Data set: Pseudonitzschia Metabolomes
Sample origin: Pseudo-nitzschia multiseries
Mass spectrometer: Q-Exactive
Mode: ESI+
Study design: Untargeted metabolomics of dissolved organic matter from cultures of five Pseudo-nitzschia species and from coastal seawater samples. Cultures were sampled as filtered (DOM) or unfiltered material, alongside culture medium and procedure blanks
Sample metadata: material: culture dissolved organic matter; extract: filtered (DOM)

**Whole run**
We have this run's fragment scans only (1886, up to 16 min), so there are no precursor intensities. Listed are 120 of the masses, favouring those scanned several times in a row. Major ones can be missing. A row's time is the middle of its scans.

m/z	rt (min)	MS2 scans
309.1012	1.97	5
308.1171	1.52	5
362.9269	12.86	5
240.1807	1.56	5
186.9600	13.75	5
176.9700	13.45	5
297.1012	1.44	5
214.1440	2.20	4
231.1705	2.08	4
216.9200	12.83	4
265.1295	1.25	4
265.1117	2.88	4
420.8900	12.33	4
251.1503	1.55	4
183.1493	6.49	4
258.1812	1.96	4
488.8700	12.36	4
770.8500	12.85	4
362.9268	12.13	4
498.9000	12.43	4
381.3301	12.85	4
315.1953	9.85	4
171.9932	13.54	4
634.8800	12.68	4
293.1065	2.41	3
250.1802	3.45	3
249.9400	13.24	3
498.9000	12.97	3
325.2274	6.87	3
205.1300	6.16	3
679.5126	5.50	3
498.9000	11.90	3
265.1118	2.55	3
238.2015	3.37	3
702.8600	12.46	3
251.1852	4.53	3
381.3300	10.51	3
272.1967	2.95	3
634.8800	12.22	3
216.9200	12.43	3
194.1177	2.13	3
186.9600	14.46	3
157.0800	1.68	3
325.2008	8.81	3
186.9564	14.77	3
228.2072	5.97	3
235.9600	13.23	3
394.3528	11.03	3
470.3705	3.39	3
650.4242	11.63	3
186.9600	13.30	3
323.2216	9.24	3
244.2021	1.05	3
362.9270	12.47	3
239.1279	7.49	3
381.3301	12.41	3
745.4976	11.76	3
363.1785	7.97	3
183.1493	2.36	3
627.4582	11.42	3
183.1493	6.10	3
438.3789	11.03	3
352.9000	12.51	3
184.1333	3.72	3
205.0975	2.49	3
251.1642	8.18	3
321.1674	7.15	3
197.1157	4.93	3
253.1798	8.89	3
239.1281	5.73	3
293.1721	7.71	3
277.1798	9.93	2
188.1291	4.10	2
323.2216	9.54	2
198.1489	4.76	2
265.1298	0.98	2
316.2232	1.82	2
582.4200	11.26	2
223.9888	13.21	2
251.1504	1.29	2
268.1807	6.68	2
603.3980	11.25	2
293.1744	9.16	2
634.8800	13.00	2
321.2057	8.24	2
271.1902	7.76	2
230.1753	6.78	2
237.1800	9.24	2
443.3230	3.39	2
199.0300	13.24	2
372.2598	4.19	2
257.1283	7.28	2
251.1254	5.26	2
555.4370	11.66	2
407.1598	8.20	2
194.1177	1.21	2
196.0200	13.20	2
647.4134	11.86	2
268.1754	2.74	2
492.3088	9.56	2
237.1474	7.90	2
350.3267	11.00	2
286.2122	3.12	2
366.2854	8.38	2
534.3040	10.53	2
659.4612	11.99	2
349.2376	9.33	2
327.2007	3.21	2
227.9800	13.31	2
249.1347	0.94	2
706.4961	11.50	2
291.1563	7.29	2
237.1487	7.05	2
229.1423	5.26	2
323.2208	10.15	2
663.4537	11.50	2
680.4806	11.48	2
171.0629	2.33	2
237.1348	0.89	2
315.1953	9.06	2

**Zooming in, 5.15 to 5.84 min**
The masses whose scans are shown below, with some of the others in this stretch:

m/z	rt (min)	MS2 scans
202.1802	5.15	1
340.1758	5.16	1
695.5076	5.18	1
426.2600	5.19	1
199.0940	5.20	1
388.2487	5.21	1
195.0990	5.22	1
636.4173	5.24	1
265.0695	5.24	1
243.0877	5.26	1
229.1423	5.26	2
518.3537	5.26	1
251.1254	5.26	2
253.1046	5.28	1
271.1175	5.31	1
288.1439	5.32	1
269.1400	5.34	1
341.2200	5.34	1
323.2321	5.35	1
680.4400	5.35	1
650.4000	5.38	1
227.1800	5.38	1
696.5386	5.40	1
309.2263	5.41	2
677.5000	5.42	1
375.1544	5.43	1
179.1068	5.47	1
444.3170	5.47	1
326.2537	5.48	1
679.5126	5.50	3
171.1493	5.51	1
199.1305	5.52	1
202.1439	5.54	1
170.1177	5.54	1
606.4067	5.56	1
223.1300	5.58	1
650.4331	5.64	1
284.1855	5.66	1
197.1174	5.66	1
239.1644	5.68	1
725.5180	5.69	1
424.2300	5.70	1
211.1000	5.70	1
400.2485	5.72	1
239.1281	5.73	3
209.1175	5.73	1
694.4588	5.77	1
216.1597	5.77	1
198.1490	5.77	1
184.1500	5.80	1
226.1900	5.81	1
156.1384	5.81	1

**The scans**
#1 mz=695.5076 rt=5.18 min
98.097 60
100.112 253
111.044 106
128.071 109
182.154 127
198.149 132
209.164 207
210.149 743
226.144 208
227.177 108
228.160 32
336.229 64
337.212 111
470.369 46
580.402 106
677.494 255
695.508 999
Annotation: Small ions: 128.071 C6H10NO2+, 111.044 C6H7O2+, 100.112 C6H14N+, 98.097 C6H12N+.

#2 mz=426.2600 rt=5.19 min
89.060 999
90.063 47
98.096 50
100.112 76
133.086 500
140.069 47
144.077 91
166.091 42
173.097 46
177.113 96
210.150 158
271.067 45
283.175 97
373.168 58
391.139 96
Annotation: Candidate ion formulas, none certain: C21H36N3O6+ 0.52. Top candidate: [M+H]+ of C21H35N3O6. Assuming C21H36N3O6+: peaks explained: 210.150 C12H20NO2+, 173.097 C12H13O+, 144.077 C5H10N3O2+, 100.112 C6H14N+, 98.096 C6H12N+.

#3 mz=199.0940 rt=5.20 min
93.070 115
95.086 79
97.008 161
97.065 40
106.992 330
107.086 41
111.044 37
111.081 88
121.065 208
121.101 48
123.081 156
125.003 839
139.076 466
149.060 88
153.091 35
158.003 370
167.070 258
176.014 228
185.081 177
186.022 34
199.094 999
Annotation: The ion is C8H16NaO4+. Another ion of the same compound would help confirm this. Much of the strong signal is not assigned to this ion.

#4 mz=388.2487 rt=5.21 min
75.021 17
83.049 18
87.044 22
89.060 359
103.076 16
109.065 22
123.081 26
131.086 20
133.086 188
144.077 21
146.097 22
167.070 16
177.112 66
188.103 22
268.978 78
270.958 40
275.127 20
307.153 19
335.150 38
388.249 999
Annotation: Best ion formula, uncertain: C23H34NO4+. (p = 0.63).
Annotated peaks:
  m/z 388.249 C23H34NO4+ (precursor)
  m/z 167.070 C9H11O3+
  m/z 146.097 C10H12N+
  m/z 131.086 C10H11+
  m/z 123.081 C8H11O+
  m/z 109.065 C7H9O+
  m/z 103.076 C5H11O2+
  m/z 87.044 C4H7O2+
  m/z 83.049 C5H7O+

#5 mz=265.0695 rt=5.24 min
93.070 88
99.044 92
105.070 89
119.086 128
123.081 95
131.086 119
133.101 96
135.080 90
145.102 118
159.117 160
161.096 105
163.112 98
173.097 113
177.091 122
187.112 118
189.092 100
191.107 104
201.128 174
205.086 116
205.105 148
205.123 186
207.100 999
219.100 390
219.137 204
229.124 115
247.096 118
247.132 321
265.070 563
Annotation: The ion is C12H10N4NaO2+. Another ion of the same compound would help confirm this.

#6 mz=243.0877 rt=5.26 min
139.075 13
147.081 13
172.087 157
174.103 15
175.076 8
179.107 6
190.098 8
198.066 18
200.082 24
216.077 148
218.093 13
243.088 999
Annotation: [M+H]+ of lumichrome (C12H10N4O2); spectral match. Cc1cc2nc3[nH]c(=O)[nH]c(=O)c3nc2cc1C. (Organoheterocyclic compounds > Pteridines and derivatives).
Annotated peaks:
  m/z 243.088 C12H11N4O2+ (precursor)
  m/z 216.077 C11H10N3O2+ (loss of HCN)
  m/z 200.082 C11H10N3O+ (loss of HNCO)
  m/z 198.066 C11H8N3O+ (loss of CH3NO)
  m/z 172.087 C10H10N3+ (loss of C2HNO2)

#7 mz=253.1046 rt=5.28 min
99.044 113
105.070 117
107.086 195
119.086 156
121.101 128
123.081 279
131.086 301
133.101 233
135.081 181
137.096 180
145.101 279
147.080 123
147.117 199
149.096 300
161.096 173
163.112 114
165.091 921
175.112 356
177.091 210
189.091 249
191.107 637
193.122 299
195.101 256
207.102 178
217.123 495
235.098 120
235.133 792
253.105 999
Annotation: Best ion formula, uncertain: C11H18NaO5+. This spectrum alone may not be enough to confirm it. (p = 0.68).
Annotated peaks:
  m/z 253.105 C11H18NaO5+ (precursor)
  m/z 195.101 C11H15O3+
  m/z 177.091 C11H13O2+
  m/z 165.091 C10H13O2+
  m/z 161.096 C11H13O+
  m/z 149.096 C10H13O+
  m/z 147.080 C10H11O+
  m/z 137.096 C9H13O+ (loss of C2H5NaO4)
  m/z 135.081 C9H11O+
  m/z 133.101 C10H13+
  m/z 131.086 C10H11+
  m/z 123.081 C8H11O+ (loss of C3H7NaO4)
  m/z 121.101 C9H13+ (loss of C2H5NaO5)
  m/z 119.086 C9H11+
  m/z 107.086 C8H11+ (loss of C3H7NaO5)
  m/z 105.070 C8H9+
  m/z 99.044 C5H7O2+ (loss of C6H11NaO3)

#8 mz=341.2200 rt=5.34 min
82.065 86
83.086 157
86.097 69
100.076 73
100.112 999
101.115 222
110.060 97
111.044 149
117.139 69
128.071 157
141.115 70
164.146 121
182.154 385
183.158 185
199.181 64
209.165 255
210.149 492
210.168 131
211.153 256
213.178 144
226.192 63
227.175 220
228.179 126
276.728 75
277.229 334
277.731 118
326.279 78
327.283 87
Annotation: Small ions: 128.071 C6H10NO2+, 117.139 C6H17N2+, 111.044 C6H7O2+, 110.060 C6H8NO+, 100.112 C6H14N+, 100.076 C5H10NO+, 86.097 C5H12N+, 83.086 C6H11+, 82.065 C5H8N+.

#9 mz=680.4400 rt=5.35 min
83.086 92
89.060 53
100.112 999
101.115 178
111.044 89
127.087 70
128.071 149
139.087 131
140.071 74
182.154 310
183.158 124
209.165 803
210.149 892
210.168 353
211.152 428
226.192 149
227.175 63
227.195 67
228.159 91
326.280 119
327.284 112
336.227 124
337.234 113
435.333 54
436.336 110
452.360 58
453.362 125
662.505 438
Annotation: Small ions: 140.071 C7H10NO2+, 139.087 C7H11N2O+, 128.071 C6H10NO2+, 127.087 C6H11N2O+, 111.044 C6H7O2+, 100.112 C6H14N+, 89.060 C4H9O2+, 83.086 C6H11+.

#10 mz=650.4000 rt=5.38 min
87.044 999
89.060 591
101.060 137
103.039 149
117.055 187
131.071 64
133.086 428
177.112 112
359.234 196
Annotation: Small ions: 133.086 C6H13O3+, 131.071 C6H11O3+, 117.055 C5H9O3+, 103.039 C4H7O3+, 101.060 C5H9O2+, 89.060 C4H9O2+, 87.044 C4H7O2+. Candidate ion formulas, none certain: C34H56N3O9+ 0.20.

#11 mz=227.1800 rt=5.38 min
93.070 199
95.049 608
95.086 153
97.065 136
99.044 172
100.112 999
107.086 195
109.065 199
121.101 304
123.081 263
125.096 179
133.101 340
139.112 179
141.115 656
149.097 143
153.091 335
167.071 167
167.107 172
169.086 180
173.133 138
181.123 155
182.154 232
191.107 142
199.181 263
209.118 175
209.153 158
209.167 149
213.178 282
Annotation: Small ions: 173.133 C13H17+, 133.101 C10H13+, 121.101 C9H13+, 107.086 C8H11+, 95.086 C7H11+, 93.070 C7H9+.

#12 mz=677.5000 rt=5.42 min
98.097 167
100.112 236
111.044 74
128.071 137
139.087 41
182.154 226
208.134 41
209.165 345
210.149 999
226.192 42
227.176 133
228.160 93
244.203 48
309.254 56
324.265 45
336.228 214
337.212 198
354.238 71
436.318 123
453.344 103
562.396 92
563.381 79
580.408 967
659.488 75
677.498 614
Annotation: Small ions: 128.071 C6H10NO2+, 111.044 C6H7O2+, 100.112 C6H14N+, 98.097 C6H12N+.

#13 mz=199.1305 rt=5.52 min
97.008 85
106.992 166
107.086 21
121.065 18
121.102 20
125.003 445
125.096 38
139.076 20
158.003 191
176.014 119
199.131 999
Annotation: Best ion formula, uncertain: C9H20NaO3+. Another ion of the same compound would help confirm this.

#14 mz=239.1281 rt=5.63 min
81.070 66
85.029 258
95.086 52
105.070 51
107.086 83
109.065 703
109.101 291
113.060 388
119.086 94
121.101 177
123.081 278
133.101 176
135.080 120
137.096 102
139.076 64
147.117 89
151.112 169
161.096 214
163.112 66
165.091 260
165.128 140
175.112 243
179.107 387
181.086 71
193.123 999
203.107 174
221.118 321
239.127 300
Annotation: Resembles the [M+H]+ spectrum of Methyl jasmonate (CCC=CCC1C(=O)CCC1CC(=O)OC, m/z 225.1485); the precursor differs by +O -H2. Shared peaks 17, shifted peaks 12. Ion C13H19O4+, neutral C13H18O4. Treat the relationship as a lead only.
Annotated peaks:
  m/z 239.127 C13H19O4+ (precursor)
  m/z 221.118 C13H17O3+ (loss of H2O)
  m/z 203.107 C13H15O2+ (loss of 2 H2O)
  m/z 193.123 C12H17O2+ (loss of CH2O2)
  m/z 179.107 C11H15O2+ (loss of C2H4O2)
  m/z 175.112 C12H15O+ (loss of CH2O2 + H2O)
  m/z 165.128 C11H17O+ (loss of C2H2O3)
  m/z 165.091 C10H13O2+ (loss of C3H6O2)
  m/z 163.112 C11H15O+ (loss of C2H4O3)
  m/z 161.096 C11H13O+ (loss of C2H6O3)
  m/z 151.112 C10H15O+ (loss of C3H4O3)
  m/z 147.117 C11H15+ (loss of C2H4O4)
  m/z 137.096 C9H13O+ (loss of C4H6O3)
  m/z 135.080 C9H11O+ (loss of C4H8O3)
  m/z 133.101 C10H13+ (loss of C3H6O4)
  m/z 123.081 C8H11O+ (loss of C5H8O3)
  m/z 121.101 C9H13+ (loss of C4H6O4)
  m/z 119.086 C9H11+ (loss of C4H8O4)
  m/z 109.101 C8H13+ (loss of C5H6O4)
  m/z 109.065 C7H9O+ (loss of C6H10O3)
  m/z 107.086 C8H11+ (loss of C5H8O4)
  m/z 105.070 C8H9+ (loss of C5H10O4)
  m/z 95.086 C7H11+ (loss of C6H8O4)
  m/z 81.070 C6H9+ (loss of C7H10O4)

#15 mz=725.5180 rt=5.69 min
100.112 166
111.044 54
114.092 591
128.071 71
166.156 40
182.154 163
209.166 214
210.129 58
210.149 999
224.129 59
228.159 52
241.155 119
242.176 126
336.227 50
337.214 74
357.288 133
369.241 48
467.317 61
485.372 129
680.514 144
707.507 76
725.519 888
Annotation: Small ions: 128.071 C6H10NO2+, 114.092 C6H12NO+, 111.044 C6H7O2+, 100.112 C6H14N+.

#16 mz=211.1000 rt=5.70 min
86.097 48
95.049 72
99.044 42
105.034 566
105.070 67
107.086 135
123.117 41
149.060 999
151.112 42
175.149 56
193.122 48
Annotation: Small ions: 107.086 C8H11+, 105.070 C8H9+.

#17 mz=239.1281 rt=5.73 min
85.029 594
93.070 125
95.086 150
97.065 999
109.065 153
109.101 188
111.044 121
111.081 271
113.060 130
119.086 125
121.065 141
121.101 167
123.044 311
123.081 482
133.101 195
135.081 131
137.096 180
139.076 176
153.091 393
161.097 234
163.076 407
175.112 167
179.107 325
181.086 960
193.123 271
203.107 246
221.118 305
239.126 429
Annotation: The ion is C13H19O4+. (p = 0.99).
Annotated peaks:
  m/z 239.126 C13H19O4+ (precursor)
  m/z 221.118 C13H17O3+ (loss of H2O)
  m/z 203.107 C13H15O2+ (loss of 2 H2O)
  m/z 193.123 C12H17O2+ (loss of CH2O2)
  m/z 181.086 C10H13O3+ (loss of C3H6O)
  m/z 179.107 C11H15O2+ (loss of C2H4O2)
  m/z 175.112 C12H15O+ (loss of CH2O2 + H2O)
  m/z 163.076 C10H11O2+ (loss of C3H8O2)
  m/z 161.097 C11H13O+ (loss of C2H6O3)
  m/z 153.091 C9H13O2+ (loss of C4H6O2)
  m/z 139.076 C8H11O2+ (loss of C5H8O2)
  m/z 137.096 C9H13O+ (loss of C4H6O3)
  m/z 135.081 C9H11O+ (loss of C4H8O3)
  m/z 133.101 C10H13+ (loss of C3H6O4)
  m/z 123.081 C8H11O+ (loss of C5H8O3)
  m/z 123.044 C7H7O2+ (loss of C6H12O2)
  m/z 121.101 C9H13+ (loss of C4H6O4)
  m/z 121.065 C8H9O+ (loss of C5H10O3)
  m/z 119.086 C9H11+ (loss of C4H8O4)
  m/z 113.060 C6H9O2+ (loss of C7H10O2)
  m/z 111.081 C7H11O+ (loss of C6H8O3)
  m/z 111.044 C6H7O2+ (loss of C7H12O2)
  m/z 109.101 C8H13+ (loss of C5H6O4)
  m/z 109.065 C7H9O+ (loss of C6H10O3)
  m/z 97.065 C6H9O+ (loss of C7H10O3)
  m/z 95.086 C7H11+ (loss of C6H8O4)
  m/z 93.070 C7H9+ (loss of C6H10O4)
  m/z 85.029 C4H5O2+ (loss of C9H14O2)

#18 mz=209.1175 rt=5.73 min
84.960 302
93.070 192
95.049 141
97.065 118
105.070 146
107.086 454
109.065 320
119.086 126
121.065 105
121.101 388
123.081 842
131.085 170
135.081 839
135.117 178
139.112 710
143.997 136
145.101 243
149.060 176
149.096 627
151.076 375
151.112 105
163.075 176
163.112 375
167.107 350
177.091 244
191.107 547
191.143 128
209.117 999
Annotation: The ion is C12H17O3+. (p = 1.00).
Annotated peaks:
  m/z 209.117 C12H17O3+ (precursor)
  m/z 191.107 C12H15O2+ (loss of H2O)
  m/z 177.091 C11H13O2+ (loss of CH4O)
  m/z 167.107 C10H15O2+ (loss of C2H2O)
  m/z 163.112 C11H15O+ (loss of CH2O2)
  m/z 163.075 C10H11O2+ (loss of C2H6O)
  m/z 151.112 C10H15O+ (loss of C2H2O2)
  m/z 151.076 C9H11O2+ (loss of C3H6O)
  m/z 149.096 C10H13O+ (loss of C2H4O2)
  m/z 149.060 C9H9O2+ (loss of C3H8O)
  m/z 145.101 C11H13+ (loss of CH2O2 + H2O)
  m/z 139.112 C9H15O+ (loss of C3H2O2)
  m/z 135.117 C10H15+ (loss of C2H2O3)
  m/z 135.081 C9H11O+ (loss of C3H6O2)
  m/z 131.085 C10H11+ (loss of C2H6O3)
  m/z 123.081 C8H11O+ (loss of C4H6O2)
  m/z 121.101 C9H13+ (loss of C3H4O3)
  m/z 121.065 C8H9O+ (loss of C4H8O2)
  m/z 119.086 C9H11+ (loss of C3H6O3)
  m/z 109.065 C7H9O+ (loss of C5H8O2)
  m/z 107.086 C8H11+ (loss of C4H6O3)
  m/z 105.070 C8H9+ (loss of C4H8O3)
  m/z 97.065 C6H9O+ (loss of C6H8O2)
  m/z 95.049 C6H7O+ (loss of C6H10O2)
  m/z 93.070 C7H9+ (loss of C5H8O3)

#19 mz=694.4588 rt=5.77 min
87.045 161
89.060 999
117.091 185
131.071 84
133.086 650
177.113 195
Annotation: C31H68NO15+; most likely C31H64O15 as [M+NH4]+. No structure assigned. (p = 0.84). Likely class: Organooxygen compounds.
Annotated peaks:
  m/z 177.113 C8H17O4+
  m/z 133.086 C6H13O3+
  m/z 131.071 C6H11O3+
  m/z 117.091 C6H13O2+
  m/z 89.060 C4H9O2+
  m/z 87.045 C4H7O2+

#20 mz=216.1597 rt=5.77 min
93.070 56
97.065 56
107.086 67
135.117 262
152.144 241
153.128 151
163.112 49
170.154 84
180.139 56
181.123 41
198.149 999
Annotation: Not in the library, but it fragments like a known compound (CCCC(C)CC(CN)CC(=O)O) offset by +27.9949 = +CO. 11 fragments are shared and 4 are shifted. Likely C11H21NO3, observed as [M+H]+. The formula is firmer than the structure.
Annotated peaks:
  m/z 198.149 C11H20NO2+ (loss of H2O)
  m/z 181.123 C11H17O2+ (loss of H2O + NH3)
  m/z 180.139 C11H18NO+ (loss of 2 H2O)
  m/z 170.154 C10H20NO+ (loss of CH2O2)
  m/z 163.112 C11H15O+ (loss of 2 H2O + NH3)
  m/z 153.128 C10H17O+ (loss of CH5NO2)
  m/z 152.144 C10H18N+ (loss of CH2O2 + H2O)
  m/z 135.117 C10H15+
  m/z 107.086 C8H11+
  m/z 97.065 C6H9O+ (loss of C5H13NO2)
  m/z 93.070 C7H9+

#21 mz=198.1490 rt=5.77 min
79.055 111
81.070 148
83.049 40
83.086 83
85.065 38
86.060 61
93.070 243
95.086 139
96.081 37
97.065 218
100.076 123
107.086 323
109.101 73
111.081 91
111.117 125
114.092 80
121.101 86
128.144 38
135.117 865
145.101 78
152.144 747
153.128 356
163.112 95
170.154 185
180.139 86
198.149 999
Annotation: Elutes with scan 20, and together they fit one molecule, C11H21NO3, as [M+H]+ there and [M+H-H2O]+ here. That would make the ion C11H20NO2+.
Annotated peaks:
  m/z 198.149 C11H20NO2+ (precursor)
  m/z 180.139 C11H18NO+ (loss of H2O)
  m/z 170.154 C10H20NO+ (loss of CO)
  m/z 163.112 C11H15O+ (loss of H2O + NH3)
  m/z 153.128 C10H17O+ (loss of CH3NO)
  m/z 152.144 C10H18N+ (loss of CH2O2)
  m/z 145.101 C11H13+ (loss of 2 H2O + NH3)
  m/z 135.117 C10H15+ (loss of CH5NO2)
  m/z 128.144 C8H18N+ (loss of C3H2O2)
  m/z 121.101 C9H13+ (loss of C2H7NO2)
  m/z 114.092 C6H12NO+ (loss of C5H8O)
  m/z 111.117 C8H15+ (loss of C3H5NO2)
  m/z 111.081 C7H11O+ (loss of C4H9NO)
  m/z 109.101 C8H13+ (loss of C3H7NO2)
  m/z 107.086 C8H11+ (loss of C3H9NO2)
  m/z 100.076 C5H10NO+ (loss of C6H10O)
  m/z 97.065 C6H9O+ (loss of C5H11NO)
  m/z 96.081 C6H10N+ (loss of C5H10O2)
  m/z 95.086 C7H11+ (loss of C4H9NO2)
  m/z 93.070 C7H9+ (loss of C4H11NO2)
  m/z 86.060 C4H8NO+ (loss of C7H12O)
  m/z 85.065 C5H9O+ (loss of C6H11NO)
  m/z 83.086 C6H11+ (loss of C5H9NO2)
  m/z 83.049 C5H7O+ (loss of C6H13NO)
  m/z 81.070 C6H9+ (loss of C5H11NO2)
  m/z 79.055 C6H7+ (loss of C5H13NO2)

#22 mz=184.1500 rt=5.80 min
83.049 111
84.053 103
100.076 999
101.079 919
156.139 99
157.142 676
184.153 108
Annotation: Unknown.

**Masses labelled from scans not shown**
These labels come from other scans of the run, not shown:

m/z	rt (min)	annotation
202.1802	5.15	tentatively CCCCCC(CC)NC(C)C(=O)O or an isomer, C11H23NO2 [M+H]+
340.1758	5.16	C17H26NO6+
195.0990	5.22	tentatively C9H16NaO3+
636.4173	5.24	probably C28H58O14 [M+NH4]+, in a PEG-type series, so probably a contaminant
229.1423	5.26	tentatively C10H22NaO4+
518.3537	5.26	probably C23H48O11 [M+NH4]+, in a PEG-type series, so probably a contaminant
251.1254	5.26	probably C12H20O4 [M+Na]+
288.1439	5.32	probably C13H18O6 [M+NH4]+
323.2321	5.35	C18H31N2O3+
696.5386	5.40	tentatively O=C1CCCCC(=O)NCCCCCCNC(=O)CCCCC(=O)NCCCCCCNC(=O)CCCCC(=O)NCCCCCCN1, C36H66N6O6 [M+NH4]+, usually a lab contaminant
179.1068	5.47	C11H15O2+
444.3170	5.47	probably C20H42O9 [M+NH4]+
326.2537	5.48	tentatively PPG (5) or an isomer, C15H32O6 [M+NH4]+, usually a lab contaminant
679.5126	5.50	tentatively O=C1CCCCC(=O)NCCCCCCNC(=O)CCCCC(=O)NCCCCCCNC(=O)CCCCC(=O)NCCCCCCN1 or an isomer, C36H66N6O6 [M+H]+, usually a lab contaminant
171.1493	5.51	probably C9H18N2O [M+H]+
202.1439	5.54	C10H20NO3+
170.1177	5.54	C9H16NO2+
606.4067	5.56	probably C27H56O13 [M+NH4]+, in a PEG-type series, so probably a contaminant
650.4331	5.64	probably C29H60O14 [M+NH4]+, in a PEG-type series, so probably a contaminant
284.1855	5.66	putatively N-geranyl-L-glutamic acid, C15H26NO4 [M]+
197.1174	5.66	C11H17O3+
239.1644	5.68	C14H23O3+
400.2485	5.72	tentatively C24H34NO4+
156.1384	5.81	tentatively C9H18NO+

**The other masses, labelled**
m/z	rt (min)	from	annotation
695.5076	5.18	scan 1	unknown
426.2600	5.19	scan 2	unknown
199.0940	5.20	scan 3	probably C8H16NaO4+ (the spectrum may be mixed)
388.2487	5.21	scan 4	tentatively C23H34NO4+
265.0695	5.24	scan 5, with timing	probably [M+Na]+ of the molecule that gives 243.0877 (putatively lumichrome)
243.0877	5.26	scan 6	putatively lumichrome, C12H10N4O2 [M+H]+
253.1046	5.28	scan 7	tentatively C11H18NaO5+
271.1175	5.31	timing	probably [M+H]+ of the molecule that gives 288.1439 (C13H18O6)
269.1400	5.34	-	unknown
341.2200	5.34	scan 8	unknown
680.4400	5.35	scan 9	unknown
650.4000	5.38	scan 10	unknown
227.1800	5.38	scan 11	unknown
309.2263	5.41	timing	probably [M+H]+ of the molecule that gives 326.2537 (tentatively PPG (5) or an isomer), usually a lab contaminant
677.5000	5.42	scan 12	unknown
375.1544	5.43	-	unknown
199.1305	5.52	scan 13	tentatively C9H20NaO3+
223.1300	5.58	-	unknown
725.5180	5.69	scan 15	unknown
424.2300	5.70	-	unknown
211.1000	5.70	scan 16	unknown
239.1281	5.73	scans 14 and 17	probably C13H18O4 [M+H]+
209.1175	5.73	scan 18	C12H17O3+
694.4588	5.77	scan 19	probably C31H64O15 [M+NH4]+, in a PEG-type series, so probably a contaminant
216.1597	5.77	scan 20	probably C11H21NO3 [M+H]+
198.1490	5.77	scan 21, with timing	probably [M+H-H2O]+ of the molecule that gives 216.1597 (C11H21NO3)
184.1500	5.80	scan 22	unknown
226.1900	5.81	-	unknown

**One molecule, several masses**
- At 5.26 min, 2 masses probably come from one molecule, putatively lumichrome (C12H10N4O2): 243.0877 [M+H]+ and 265.0695 [M+Na]+.
- At 5.32 min, 2 masses probably come from one molecule, C13H18O6: 288.1439 [M+NH4]+ and 271.1175 [M+H]+.
- At 5.48 min, 2 masses probably come from one molecule, tentatively PPG (5) or an isomer (C15H32O6), usually a lab contaminant: 326.2537 [M+NH4]+ and 309.2263 [M+H]+.
- At 5.77 min, 2 masses probably come from one molecule, C11H21NO3: 216.1597 [M+H]+ and 198.1490 [M+H-H2O]+.